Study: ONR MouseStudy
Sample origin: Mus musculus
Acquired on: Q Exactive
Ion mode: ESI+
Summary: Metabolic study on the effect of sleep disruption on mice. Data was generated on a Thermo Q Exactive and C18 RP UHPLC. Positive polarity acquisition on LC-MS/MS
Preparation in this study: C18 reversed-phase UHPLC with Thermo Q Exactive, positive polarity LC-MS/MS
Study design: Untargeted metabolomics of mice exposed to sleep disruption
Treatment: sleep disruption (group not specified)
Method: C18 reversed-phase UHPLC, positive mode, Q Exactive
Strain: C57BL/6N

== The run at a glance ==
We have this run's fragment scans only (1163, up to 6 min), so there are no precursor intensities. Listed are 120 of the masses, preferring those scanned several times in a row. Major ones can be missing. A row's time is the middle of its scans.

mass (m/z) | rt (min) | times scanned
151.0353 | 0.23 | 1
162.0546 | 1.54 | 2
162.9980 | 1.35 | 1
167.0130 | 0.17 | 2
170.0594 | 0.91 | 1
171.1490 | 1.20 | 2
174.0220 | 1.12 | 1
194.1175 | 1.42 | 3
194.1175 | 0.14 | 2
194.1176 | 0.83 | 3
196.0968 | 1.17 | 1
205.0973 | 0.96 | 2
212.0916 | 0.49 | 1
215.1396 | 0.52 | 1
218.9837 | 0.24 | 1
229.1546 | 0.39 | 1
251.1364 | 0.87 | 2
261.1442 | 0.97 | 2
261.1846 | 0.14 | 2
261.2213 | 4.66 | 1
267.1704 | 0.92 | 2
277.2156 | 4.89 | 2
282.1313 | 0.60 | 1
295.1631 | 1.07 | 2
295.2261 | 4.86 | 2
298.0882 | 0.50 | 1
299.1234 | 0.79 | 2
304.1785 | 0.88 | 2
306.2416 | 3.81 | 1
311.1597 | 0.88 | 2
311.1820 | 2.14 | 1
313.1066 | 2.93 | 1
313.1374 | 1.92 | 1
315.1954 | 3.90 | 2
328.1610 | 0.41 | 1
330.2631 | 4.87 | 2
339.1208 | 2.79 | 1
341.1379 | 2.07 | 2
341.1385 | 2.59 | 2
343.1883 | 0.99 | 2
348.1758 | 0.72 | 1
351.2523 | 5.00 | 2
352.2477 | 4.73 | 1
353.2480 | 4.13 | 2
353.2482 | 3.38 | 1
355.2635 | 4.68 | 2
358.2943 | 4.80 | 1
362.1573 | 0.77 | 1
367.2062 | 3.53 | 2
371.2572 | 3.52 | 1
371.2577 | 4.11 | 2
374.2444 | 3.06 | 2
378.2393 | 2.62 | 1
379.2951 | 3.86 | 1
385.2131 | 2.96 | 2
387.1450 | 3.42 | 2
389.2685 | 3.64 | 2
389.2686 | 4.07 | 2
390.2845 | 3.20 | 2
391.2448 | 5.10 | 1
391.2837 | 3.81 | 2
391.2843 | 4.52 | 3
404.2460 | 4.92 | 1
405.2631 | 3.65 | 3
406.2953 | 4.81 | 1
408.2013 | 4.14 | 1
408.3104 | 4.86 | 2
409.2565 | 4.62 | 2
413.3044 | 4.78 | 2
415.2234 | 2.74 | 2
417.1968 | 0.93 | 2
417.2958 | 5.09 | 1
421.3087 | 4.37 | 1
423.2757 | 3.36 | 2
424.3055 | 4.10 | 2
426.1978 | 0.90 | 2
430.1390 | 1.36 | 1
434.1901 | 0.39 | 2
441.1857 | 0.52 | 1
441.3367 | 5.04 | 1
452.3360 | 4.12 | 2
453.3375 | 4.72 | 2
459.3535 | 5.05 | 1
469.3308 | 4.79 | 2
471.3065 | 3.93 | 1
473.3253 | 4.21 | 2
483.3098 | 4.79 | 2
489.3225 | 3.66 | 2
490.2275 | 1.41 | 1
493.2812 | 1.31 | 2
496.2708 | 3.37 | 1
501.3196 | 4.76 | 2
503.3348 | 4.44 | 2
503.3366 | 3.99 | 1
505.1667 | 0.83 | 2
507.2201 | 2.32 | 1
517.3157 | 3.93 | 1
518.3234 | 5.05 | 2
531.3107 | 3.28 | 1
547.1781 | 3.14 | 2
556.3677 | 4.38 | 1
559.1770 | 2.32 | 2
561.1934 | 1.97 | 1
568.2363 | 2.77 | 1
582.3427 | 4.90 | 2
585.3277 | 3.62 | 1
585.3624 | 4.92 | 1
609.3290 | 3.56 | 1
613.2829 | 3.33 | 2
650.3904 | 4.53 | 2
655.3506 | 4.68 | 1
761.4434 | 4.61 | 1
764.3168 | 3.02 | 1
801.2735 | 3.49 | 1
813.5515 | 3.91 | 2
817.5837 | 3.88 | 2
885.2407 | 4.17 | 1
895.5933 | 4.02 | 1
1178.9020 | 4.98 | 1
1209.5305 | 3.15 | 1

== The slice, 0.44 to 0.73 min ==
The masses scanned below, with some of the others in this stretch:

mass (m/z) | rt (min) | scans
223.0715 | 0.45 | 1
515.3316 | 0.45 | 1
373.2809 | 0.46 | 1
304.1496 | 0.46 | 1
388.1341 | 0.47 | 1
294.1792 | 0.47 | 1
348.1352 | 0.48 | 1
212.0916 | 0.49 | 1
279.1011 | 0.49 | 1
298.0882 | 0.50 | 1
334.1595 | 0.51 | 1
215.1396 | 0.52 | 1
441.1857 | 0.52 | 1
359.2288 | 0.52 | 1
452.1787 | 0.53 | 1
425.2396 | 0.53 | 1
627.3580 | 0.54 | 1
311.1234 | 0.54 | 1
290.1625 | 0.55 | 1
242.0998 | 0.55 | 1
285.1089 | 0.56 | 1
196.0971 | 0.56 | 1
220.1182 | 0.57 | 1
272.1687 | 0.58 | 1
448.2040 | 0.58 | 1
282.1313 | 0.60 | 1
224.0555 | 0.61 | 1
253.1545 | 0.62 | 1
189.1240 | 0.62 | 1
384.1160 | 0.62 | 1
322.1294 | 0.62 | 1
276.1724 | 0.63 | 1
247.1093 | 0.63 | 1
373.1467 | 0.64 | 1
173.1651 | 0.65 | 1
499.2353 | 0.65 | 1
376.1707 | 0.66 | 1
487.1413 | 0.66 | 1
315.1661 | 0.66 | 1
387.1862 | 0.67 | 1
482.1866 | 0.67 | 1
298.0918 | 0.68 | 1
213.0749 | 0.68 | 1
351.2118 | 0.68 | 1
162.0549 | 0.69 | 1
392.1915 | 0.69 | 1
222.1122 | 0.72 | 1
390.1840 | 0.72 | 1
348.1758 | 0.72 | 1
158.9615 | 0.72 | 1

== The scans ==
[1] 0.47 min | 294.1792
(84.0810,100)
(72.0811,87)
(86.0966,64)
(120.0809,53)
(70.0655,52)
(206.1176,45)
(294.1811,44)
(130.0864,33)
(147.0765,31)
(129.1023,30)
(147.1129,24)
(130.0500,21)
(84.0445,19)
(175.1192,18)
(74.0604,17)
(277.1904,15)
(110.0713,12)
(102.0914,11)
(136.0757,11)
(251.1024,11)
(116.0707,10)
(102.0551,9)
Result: Tentatively Lysylphenylalanine, NCCCCC(N)C(=O)NC(Cc1ccccc1)C(=O)O or a related isomer (C15H23N3O3, [M+H]+). Confidence 0.58. Class: Carboxylic acids and derivatives.
Peaks:
70.0655 = C4H8N+
72.0811 = C4H10N+
74.0604 = C3H8NO+
84.0445 = C4H6NO+
84.0810 = C5H10N+
86.0966 = C5H12N+
102.0551 = C4H8NO2+
102.0914 = C5H12NO+
110.0713 = C5H8N3+
116.0707 = C5H10NO2+
120.0809 = C8H10N+
129.1023 = C6H13N2O+
130.0500 = C5H8NO3+
130.0864 = C6H12NO2+
136.0757 = C8H10NO+
147.0765 = C5H11N2O3+
147.1129 = C6H15N2O2+
206.1176 = C12H16NO2+ loss of C3H8N2O
294.1811 = C15H24N3O3+ (precursor)

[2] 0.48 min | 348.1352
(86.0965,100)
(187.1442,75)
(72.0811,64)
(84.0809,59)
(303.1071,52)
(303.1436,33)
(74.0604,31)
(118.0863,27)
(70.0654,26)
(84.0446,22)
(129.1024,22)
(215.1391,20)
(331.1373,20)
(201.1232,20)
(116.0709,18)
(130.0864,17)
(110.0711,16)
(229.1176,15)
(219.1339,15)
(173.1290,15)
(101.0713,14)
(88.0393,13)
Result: By mass alone: 130.0864 C6H12NO2+, 129.1024 C6H13N2O+, 118.0863 C5H12NO2+, 116.0709 C5H10NO2+, 110.0711 C5H8N3+, 101.0713 C4H9N2O+, 88.0393 C3H6NO2+, 86.0965 C5H12N+, 84.0809 C5H10N+, 84.0446 C4H6NO+, 74.0604 C3H8NO+, 72.0811 C4H10N+, 70.0654 C4H8N+. Possible markers: 110.0711 (histidine immonium), 86.0965 (leucine or isoleucine immonium), 84.0809 (lysine or pipecolate immonium). No confident formula. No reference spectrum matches.

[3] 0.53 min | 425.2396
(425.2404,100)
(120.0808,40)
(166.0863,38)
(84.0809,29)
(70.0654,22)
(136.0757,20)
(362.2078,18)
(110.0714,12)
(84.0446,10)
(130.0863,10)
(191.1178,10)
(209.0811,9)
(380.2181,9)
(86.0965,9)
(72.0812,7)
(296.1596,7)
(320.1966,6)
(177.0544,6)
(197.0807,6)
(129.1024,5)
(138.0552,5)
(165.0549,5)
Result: Best ion formula, uncertain: C20H33N4O6+. Confidence 0.79. Class: Carboxylic acids and derivatives. A better scan would help confirm this.
Peaks:
70.0654 = C4H8N+
72.0812 = C4H10N+
84.0446 = C4H6NO+
84.0809 = C5H10N+
86.0965 = C5H12N+
110.0714 = C5H8N3+
120.0808 = C8H10N+
129.1024 = C6H13N2O+
130.0863 = C6H12NO2+
136.0757 = C8H10NO+
138.0552 = C7H8NO2+
165.0549 = C9H9O3+
166.0863 = C9H12NO2+
177.0544 = C10H9O3+
191.1178 = C11H15N2O+
197.0807 = C10H13O4+
296.1596 = C14H22N3O4+
320.1966 = C17H26N3O3+
362.2078 = C19H28N3O4+ loss of CH5NO2
380.2181 = C19H30N3O5+ loss of CH3NO
425.2404 = C20H33N4O6+ (precursor)

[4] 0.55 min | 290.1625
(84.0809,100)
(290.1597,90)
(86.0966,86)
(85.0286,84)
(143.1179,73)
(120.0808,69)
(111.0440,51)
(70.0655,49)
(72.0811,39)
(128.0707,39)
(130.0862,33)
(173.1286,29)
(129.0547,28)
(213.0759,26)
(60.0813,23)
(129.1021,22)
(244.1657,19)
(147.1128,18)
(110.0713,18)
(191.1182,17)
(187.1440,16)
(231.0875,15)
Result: Best ion formula, uncertain: C13H24NO6+. Confidence 0.72.
Peaks:
60.0813 = C3H10N+
70.0655 = C4H8N+
72.0811 = C4H10N+
84.0809 = C5H10N+
85.0286 = C4H5O2+
86.0966 = C5H12N+
111.0440 = C6H7O2+
120.0808 = C8H10N+
128.0707 = C6H10NO2+
129.0547 = C6H9O3+
130.0862 = C6H12NO2+
213.0759 = C10H13O5+
231.0875 = C10H15O6+ loss of C3H9N
290.1597 = C13H24NO6+ (precursor)

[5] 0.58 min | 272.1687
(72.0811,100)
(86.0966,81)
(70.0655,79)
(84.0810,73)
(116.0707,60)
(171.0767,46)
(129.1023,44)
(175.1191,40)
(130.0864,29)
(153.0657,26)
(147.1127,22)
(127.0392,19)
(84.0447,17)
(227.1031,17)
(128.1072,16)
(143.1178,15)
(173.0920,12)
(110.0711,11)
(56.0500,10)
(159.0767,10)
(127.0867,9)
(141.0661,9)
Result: By mass alone: 147.1127 C6H15N2O2+, 130.0864 C6H12NO2+, 129.1023 C6H13N2O+, 128.1072 C7H14NO+, 116.0707 C5H10NO2+, 86.0966 C5H12N+, 84.0810 C5H10N+, 84.0447 C4H6NO+, 72.0811 C4H10N+, 70.0655 C4H8N+, 56.0500 C3H6N+. Possible markers: 86.0966 (leucine or isoleucine immonium), 84.0810 (lysine or pipecolate immonium), 84.0447 (glutamate or glutamine fragment). No confident formula. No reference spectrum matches.

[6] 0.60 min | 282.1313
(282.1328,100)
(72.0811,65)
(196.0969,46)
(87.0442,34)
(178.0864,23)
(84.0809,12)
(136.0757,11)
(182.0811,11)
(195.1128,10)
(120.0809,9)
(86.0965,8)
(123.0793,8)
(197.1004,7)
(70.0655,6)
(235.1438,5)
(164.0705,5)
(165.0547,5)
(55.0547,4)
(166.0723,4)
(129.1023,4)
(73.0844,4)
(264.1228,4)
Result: Tentatively Sanfetrinem, COC1CCCC2C1=C(C(=O)O)N1C(=O)C(C(C)O)C21 (C14H19NO5, [M+H]+). Confidence 0.56.
Ranked candidates for C14H19NO5 [M+H]+:
Sanfetrinem, COC1CCCC2C1=C(C(=O)O)N1C(=O)C(C(C)O)C21 (56%)
COC1CCC2C(=C(C(=O)O)N3C(=O)C(C(C)O)C23)C1 (12%)
COC12CCCCC1=C(C(=O)O)N1C(=O)C(C(C)O)C12 (4%)
something else (28%)
Peaks:
55.0547 = C4H7+
70.0655 = C4H8N+
72.0811 = C4H10N+
84.0809 = C5H10N+
86.0965 = C5H12N+
87.0442 = C4H7O2+
120.0809 = C8H10N+
136.0757 = C8H10NO+
164.0705 = C9H10NO2+
165.0547 = C9H9O3+
178.0864 = C10H12NO2+
182.0811 = C9H12NO3+
196.0969 = C10H14NO3+ loss of C4H6O2
264.1228 = C14H18NO4+ loss of H2O
282.1328 = C14H20NO5+ (precursor)

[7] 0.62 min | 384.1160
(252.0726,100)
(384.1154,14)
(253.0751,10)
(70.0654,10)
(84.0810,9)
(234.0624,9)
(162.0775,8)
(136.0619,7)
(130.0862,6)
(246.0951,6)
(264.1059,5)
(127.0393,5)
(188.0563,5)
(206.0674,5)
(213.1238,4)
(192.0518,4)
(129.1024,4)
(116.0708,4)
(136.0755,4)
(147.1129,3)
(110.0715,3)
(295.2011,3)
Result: C14H17N5O8, [M+H]+: S-N6-succinyladenosine or an isomer (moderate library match). O=C(O)CC(Nc1ncnc2c1ncn2C1OC(CO)C(O)C1O)C(=O)O.
Peaks:
136.0619 = C5H6N5+
162.0775 = C7H8N5+
192.0518 = C7H6N5O2+
206.0674 = C8H8N5O2+
234.0624 = C9H8N5O3+
252.0726 = C9H10N5O4+
384.1154 = C14H18N5O8+ (precursor)

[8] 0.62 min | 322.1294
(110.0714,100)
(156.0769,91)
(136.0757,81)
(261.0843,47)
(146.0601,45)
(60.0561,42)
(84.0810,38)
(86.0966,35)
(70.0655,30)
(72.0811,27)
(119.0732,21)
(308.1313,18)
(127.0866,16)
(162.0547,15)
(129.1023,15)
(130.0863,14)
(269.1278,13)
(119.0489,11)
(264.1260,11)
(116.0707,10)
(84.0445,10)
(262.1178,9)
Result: Best ion formula, uncertain: C16H20NO6+. A better scan would help confirm this. Confidence 0.55.
Peaks:
70.0655 = C4H8N+
72.0811 = C4H10N+
84.0445 = C4H6NO+
84.0810 = C5H10N+
86.0966 = C5H12N+
116.0707 = C5H10NO2+
119.0489 = C8H7O+
119.0732 = C8H9N+•
130.0863 = C6H12NO2+
136.0757 = C8H10NO+
146.0601 = C9H8NO+
162.0547 = C9H8NO2+

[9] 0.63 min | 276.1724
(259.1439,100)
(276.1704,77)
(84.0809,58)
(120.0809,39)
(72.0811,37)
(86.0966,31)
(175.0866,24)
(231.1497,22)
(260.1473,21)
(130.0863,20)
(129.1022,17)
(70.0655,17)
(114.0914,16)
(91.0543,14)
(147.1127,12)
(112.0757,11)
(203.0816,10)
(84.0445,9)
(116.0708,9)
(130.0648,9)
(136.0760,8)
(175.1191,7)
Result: Ion formula C15H22N3O2+; adduct and structure open. Confidence 1.00. Class: Carboxylic acids and derivatives.
Ranked candidates for C15H21N3O2 [M+H]+:
3-(4-aminobutyl)-6-benzylpiperazine-2,5-dione, NCCCCC1NC(=O)C(Cc2ccccc2)NC1=O (41%)
something else (59%)
Peaks:
70.0655 = C4H8N+
72.0811 = C4H10N+
84.0445 = C4H6NO+
84.0809 = C5H10N+
86.0966 = C5H12N+
91.0543 = C7H7+
112.0757 = C6H10NO+
114.0914 = C6H12NO+
116.0708 = C5H10NO2+
120.0809 = C8H10N+
129.1022 = C6H13N2O+
130.0648 = C9H8N+
130.0863 = C6H12NO2+
136.0760 = C8H10NO+
147.1127 = C6H15N2O2+
175.0866 = C10H11N2O+
203.0816 = C11H11N2O2+ loss of C4H11N
231.1497 = C14H19N2O+ loss of CH3NO
259.1439 = C15H19N2O2+ loss of NH3
276.1704 = C15H22N3O2+ (precursor)

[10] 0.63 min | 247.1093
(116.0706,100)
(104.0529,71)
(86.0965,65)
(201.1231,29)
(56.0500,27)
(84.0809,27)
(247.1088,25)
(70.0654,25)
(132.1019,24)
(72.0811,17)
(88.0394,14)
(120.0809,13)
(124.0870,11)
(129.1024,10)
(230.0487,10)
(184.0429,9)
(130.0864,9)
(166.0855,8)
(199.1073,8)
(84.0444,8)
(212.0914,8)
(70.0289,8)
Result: [M+H]+ of C10H18N2O3S; probably Methionylproline, CSCCC(N)C(=O)N1CCCC1C(=O)O or a near isomer. Confidence 0.70. Class: Carboxylic acids and derivatives.
Peaks:
56.0500 = C3H6N+
70.0289 = C3H4NO+
70.0654 = C4H8N+
72.0811 = C4H10N+
84.0444 = C4H6NO+
84.0809 = C5H10N+
86.0965 = C5H12N+
88.0394 = C3H6NO2+
104.0529 = C4H10NS+
116.0706 = C5H10NO2+
120.0809 = C8H10N+
129.1024 = C6H13N2O+
130.0864 = C6H12NO2+
132.1019 = C6H14NO2+
166.0855 = C9H12NO2+
184.0429 = C8H10NO2S+
199.1073 = C9H15N2O3+ loss of CH4S
201.1231 = C9H17N2O3+ loss of CH2S
247.1088 = C10H19N2O3S+ (precursor)

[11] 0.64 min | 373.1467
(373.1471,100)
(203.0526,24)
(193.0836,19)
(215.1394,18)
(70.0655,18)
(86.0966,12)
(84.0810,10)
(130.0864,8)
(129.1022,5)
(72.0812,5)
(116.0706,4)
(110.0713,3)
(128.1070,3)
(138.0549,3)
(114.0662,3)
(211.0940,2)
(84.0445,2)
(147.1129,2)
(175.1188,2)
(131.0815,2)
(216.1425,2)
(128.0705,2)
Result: Precursor loses C6H12O6 to 193.0836. By mass alone: 147.1129 C6H15N2O2+, 131.0815 C5H11N2O2+, 130.0864 C6H12NO2+, 128.1070 C7H14NO+, 116.0706 C5H10NO2+, 86.0966 C5H12N+, 84.0810 C5H10N+, 84.0445 C4H6NO+, 72.0812 C4H10N+, 70.0655 C4H8N+. Possible markers: 86.0966 (leucine or isoleucine immonium), 84.0810 (lysine or pipecolate immonium), 70.0655 (proline immonium). Ranked ion formulas (unconfirmed): C13H21N6O7+ 0.26. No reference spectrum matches.

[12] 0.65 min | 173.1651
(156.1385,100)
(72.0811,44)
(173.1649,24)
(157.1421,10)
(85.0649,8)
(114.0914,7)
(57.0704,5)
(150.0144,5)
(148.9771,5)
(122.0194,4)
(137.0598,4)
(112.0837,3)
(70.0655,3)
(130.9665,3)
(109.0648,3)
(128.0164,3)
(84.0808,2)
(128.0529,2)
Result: Ion C9H21N2O+, likely [M+H]+ of C9H20N2O; structure open. Confidence 0.97.
Peaks:
57.0704 = C4H9+
72.0811 = C4H10N+
85.0649 = C5H9O+ loss of C4H12N2
114.0914 = C6H12NO+ loss of C3H9N
156.1385 = C9H18NO+ loss of NH3
173.1649 = C9H21N2O+ (precursor)

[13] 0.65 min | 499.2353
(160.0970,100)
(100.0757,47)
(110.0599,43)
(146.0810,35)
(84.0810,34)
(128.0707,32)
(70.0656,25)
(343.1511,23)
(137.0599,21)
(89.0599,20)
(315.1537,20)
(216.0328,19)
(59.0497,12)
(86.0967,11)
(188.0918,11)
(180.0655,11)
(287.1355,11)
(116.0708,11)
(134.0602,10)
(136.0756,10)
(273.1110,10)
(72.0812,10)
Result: By mass alone: 160.0970 C7H14NO3+, 146.0810 C6H12NO3+, 128.0707 C6H10NO2+, 116.0708 C5H10NO2+, 100.0757 C5H10NO+, 89.0599 C4H9O2+, 86.0967 C5H12N+, 84.0810 C5H10N+, 72.0812 C4H10N+, 70.0656 C4H8N+, 59.0497 C3H7O+. Possible markers: 89.0599 (polyethylene glycol unit), 84.0810 (lysine or pipecolate immonium), 70.0656 (proline immonium). No confident formula. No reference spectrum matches.

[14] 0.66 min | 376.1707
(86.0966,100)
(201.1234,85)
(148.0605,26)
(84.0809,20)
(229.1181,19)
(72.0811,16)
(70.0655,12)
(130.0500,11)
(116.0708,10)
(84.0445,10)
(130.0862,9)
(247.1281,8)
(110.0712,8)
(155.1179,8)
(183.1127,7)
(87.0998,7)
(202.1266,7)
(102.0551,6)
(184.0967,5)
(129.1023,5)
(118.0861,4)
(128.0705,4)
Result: Ion C15H26N3O8+, likely [M+H]+ of C15H25N3O8; structure open. Confidence 0.96.
Ranked candidates for C15H25N3O8 [M+H]+:
Asp-Ile-Glu, CCC(C)C(NC(=O)C(N)CC(=O)O)C(=O)NC(CCC(=O)O)C(=O)O (7%)
Asp-Leu-Glu, CC(C)CC(NC(=O)C(N)CC(=O)O)C(=O)NC(CCC(=O)O)C(=O)O (5%)
something else (88%)
Peaks:
70.0655 = C4H8N+
72.0811 = C4H10N+
84.0445 = C4H6NO+
84.0809 = C5H10N+
86.0966 = C5H12N+
102.0551 = C4H8NO2+
110.0712 = C5H8N3+
116.0708 = C5H10NO2+
118.0861 = C5H12NO2+
128.0705 = C6H10NO2+
129.1023 = C6H13N2O+
130.0500 = C5H8NO3+
130.0862 = C6H12NO2+
148.0605 = C5H10NO4+
155.1179 = C8H15N2O+
183.1127 = C9H15N2O2+
184.0967 = C9H14NO3+
201.1234 = C9H17N2O3+
229.1181 = C10H17N2O4+
247.1281 = C10H19N2O5+

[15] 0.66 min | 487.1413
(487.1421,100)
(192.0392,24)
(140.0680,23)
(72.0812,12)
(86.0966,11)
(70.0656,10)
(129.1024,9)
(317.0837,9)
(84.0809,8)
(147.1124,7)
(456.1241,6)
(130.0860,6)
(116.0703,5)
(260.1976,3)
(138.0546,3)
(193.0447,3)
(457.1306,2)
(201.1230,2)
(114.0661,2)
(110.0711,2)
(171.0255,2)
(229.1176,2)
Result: By mass alone: 147.1124 C6H15N2O2+, 129.1024 C6H13N2O+, 116.0703 C5H10NO2+, 114.0661 C4H8N3O+, 110.0711 C5H8N3+, 86.0966 C5H12N+, 84.0809 C5H10N+, 72.0812 C4H10N+, 70.0656 C4H8N+. Possible markers: 86.0966 (leucine or isoleucine immonium), 84.0809 (lysine or pipecolate immonium), 70.0656 (proline immonium). No confident formula. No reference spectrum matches.

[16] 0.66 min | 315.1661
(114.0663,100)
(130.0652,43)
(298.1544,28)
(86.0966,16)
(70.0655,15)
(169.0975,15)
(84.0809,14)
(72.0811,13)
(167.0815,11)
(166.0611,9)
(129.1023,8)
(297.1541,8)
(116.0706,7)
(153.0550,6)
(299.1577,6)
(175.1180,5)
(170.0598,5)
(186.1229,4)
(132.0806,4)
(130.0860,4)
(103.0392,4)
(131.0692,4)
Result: Ion formula C13H23N4O5+; adduct and structure open. This ion alone may not settle the call. Confidence 0.94.
Peaks:
70.0655 = C4H8N+
72.0811 = C4H10N+
84.0809 = C5H10N+
86.0966 = C5H12N+
114.0663 = C4H8N3O+
129.1023 = C6H13N2O+
130.0652 = C9H8N+
153.0550 = C8H9O3+
166.0611 = C7H8N3O2+
167.0815 = C8H11N2O2+
169.0975 = C8H13N2O2+
170.0598 = C11H8NO+
175.1180 = C6H15N4O2+
186.1229 = C8H16N3O2+
297.1541 = C13H21N4O4+ loss of H2O

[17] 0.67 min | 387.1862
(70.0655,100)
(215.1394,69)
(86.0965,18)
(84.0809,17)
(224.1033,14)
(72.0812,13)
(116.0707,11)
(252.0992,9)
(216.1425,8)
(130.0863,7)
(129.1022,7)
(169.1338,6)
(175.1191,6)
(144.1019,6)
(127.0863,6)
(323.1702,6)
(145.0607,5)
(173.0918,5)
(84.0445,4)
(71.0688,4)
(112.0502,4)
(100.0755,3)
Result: Ion C16H27N4O7+, likely [M+H]+ of C16H26N4O7; structure open. Confidence 0.98. Class: Polypeptides.
Ranked candidates for C16H26N4O7 [M+H]+:
CC(C)C(NC(=O)C1CCCN1C(=O)CNC(=O)C(N)CC(=O)O)C(=O)O (in silico) (19%)
something else (81%)
Peaks:
70.0655 = C4H8N+
72.0812 = C4H10N+
84.0445 = C4H6NO+
84.0809 = C5H10N+
86.0965 = C5H12N+
116.0707 = C5H10NO2+
127.0863 = C6H11N2O+
129.1022 = C6H13N2O+
130.0863 = C6H12NO2+
144.1019 = C7H14NO2+
145.0607 = C5H9N2O3+
169.1338 = C9H17N2O+
173.0918 = C7H13N2O3+
175.1191 = C6H15N4O2+
215.1394 = C10H19N2O3+
224.1033 = C10H14N3O3+
323.1702 = C15H23N4O4+ loss of CH2O2 + H2O

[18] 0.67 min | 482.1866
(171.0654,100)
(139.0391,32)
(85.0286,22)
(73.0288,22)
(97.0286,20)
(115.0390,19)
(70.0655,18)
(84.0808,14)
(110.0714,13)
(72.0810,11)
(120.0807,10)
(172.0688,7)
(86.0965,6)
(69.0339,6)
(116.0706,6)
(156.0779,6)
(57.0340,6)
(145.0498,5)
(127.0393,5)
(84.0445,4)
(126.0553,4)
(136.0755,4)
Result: Ion formula C19H32NO13+; adduct and structure open. Confidence 1.00.
Peaks:
57.0340 = C3H5O+
69.0339 = C4H5O+
73.0288 = C3H5O2+
85.0286 = C4H5O2+
97.0286 = C5H5O2+
115.0390 = C5H7O3+
127.0393 = C6H7O3+
139.0391 = C7H7O3+
145.0498 = C6H9O4+
171.0654 = C8H11O4+

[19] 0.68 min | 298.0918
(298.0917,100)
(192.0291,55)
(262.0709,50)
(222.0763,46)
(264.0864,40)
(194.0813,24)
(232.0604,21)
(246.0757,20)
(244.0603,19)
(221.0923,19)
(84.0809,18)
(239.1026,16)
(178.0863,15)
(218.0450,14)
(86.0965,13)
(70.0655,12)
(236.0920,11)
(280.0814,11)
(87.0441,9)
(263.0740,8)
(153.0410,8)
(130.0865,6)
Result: Best ion formula, uncertain: C13H16NO7+. Confidence 0.54.
Peaks:
70.0655 = C4H8N+
84.0809 = C5H10N+
86.0965 = C5H12N+
87.0441 = C4H7O2+
130.0865 = C6H12NO2+
178.0863 = C10H12NO2+
192.0291 = C9H6NO4+
194.0813 = C10H12NO3+
218.0450 = C11H8NO4+
222.0763 = C11H12NO4+ loss of C2H4O3
232.0604 = C12H10NO4+
236.0920 = C12H14NO4+ loss of CH2O3
244.0603 = C13H10NO4+ loss of 3 H2O
262.0709 = C13H12NO5+ loss of 2 H2O
280.0814 = C13H14NO6+ loss of H2O
298.0917 = C13H16NO7+ (precursor)

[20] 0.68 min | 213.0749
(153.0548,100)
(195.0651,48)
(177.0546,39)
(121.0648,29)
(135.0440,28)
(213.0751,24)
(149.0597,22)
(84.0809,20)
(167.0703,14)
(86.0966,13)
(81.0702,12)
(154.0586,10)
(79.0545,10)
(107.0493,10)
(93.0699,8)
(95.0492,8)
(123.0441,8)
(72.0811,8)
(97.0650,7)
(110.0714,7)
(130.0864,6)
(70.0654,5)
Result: Level 4: C10H12O5 | [M+H]+.
Peaks:
79.0545 = C6H7+
81.0702 = C6H9+
93.0699 = C7H9+
95.0492 = C6H7O+
97.0650 = C6H9O+
107.0493 = C7H7O+
121.0648 = C8H9O+ loss of C2H4O4
123.0441 = C7H7O2+ loss of C3H6O3
135.0440 = C8H7O2+ loss of C2H6O3
149.0597 = C9H9O2+ loss of CH2O2 + H2O
153.0548 = C8H9O3+ loss of C2H4O2
167.0703 = C9H11O3+ loss of CH2O2
177.0546 = C10H9O3+ loss of 2 H2O
195.0651 = C10H11O4+ loss of H2O
213.0751 = C10H13O5+ (precursor)

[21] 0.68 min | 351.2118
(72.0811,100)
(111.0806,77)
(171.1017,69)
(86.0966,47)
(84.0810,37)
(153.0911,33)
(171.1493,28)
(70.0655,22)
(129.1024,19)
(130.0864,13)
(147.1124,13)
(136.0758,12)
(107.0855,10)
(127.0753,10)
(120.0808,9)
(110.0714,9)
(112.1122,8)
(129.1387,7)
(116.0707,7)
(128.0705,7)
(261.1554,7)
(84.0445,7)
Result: Precursor loses C6H12O6 to 171.1493. By mass alone: 147.1124 C6H15N2O2+, 136.0758 C8H10NO+, 130.0864 C6H12NO2+, 129.1387 C7H17N2+, 129.1024 C6H13N2O+, 120.0808 C8H10N+, 116.0707 C5H10NO2+, 112.1122 C7H14N+, 111.0806 C7H11O+, 107.0855 C8H11+, 86.0966 C5H12N+, 84.0810 C5H10N+, 84.0445 C4H6NO+, 72.0811 C4H10N+, 70.0655 C4H8N+. Possible markers: 86.0966 (leucine or isoleucine immonium), 84.0810 (lysine or pipecolate immonium), 70.0655 (proline immonium). Ranked ion formulas (unconfirmed): C15H31N2O7+ 0.41. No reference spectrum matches.

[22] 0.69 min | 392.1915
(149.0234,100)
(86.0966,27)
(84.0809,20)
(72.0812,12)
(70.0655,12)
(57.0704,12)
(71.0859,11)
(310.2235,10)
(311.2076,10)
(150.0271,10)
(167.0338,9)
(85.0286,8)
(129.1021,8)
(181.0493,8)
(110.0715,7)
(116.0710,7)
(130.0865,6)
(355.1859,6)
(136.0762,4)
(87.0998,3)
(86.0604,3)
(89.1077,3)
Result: By mass alone: 130.0865 C6H12NO2+, 116.0710 C5H10NO2+, 86.0966 C5H12N+, 85.0286 C4H5O2+, 84.0809 C5H10N+, 72.0812 C4H10N+, 71.0859 C5H11+, 70.0655 C4H8N+, 57.0704 C4H9+. Possible markers: 86.0966 (leucine or isoleucine immonium), 84.0809 (lysine or pipecolate immonium). No confident formula. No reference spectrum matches.

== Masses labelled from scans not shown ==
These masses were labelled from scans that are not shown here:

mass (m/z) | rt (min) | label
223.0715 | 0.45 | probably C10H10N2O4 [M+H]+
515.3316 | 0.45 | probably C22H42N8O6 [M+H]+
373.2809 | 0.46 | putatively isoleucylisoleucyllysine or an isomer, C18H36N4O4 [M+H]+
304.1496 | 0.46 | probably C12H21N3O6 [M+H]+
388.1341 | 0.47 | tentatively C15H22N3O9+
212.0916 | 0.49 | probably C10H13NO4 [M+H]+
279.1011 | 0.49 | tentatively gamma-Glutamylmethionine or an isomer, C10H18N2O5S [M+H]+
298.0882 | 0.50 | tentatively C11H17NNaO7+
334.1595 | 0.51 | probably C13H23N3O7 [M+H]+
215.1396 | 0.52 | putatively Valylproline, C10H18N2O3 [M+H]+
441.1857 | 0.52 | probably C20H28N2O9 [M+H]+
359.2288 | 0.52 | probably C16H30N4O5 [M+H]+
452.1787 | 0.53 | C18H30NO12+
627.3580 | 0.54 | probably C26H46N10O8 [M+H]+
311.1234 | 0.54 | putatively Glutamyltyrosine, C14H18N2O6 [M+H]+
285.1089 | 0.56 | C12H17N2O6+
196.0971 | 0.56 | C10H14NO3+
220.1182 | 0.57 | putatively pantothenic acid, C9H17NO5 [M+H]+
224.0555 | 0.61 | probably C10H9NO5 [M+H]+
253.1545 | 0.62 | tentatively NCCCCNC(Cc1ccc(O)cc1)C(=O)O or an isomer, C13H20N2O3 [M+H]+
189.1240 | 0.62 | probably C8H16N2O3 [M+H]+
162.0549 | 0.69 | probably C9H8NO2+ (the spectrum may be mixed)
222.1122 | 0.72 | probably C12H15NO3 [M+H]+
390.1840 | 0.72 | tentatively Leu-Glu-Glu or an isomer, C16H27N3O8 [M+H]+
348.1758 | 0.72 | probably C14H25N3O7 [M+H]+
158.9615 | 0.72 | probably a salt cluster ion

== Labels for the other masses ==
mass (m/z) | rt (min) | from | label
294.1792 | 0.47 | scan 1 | tentatively Lysylphenylalanine or an isomer, C15H23N3O3 [M+H]+
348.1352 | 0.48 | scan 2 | unknown
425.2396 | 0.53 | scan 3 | tentatively C20H33N4O6+
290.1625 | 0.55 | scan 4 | tentatively C13H24NO6+
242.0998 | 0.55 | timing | probably [M+Na]+ of the molecule that gives 220.1182 (putatively pantothenic acid)
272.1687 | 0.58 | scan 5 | unknown
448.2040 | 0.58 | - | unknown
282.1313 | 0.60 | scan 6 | tentatively Sanfetrinem, C14H19NO5 [M+H]+
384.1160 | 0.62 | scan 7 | tentatively S-N6-succinyladenosine or an isomer, C14H17N5O8 [M+H]+
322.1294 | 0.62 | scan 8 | tentatively C16H20NO6+
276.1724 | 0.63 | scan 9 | C15H22N3O2+
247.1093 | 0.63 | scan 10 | likely Methionylproline or an isomer, C10H18N2O3S [M+H]+
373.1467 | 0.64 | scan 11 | unknown
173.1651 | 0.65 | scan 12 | probably C9H20N2O [M+H]+
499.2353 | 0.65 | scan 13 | unknown
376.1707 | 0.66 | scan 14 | probably C15H25N3O8 [M+H]+
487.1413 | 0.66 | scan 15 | unknown
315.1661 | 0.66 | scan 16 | probably C13H23N4O5+
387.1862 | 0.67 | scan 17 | probably C16H26N4O7 [M+H]+
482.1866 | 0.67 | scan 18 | C19H32NO13+
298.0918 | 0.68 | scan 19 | tentatively C13H16NO7+
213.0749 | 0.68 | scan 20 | probably C10H12O5 [M+H]+
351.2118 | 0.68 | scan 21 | unknown
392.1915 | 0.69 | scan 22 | unknown

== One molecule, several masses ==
- At 0.57 min, 2 masses probably come from one molecule, putatively pantothenic acid (C9H17NO5): 220.1182 [M+H]+ and 242.0998 [M+Na]+.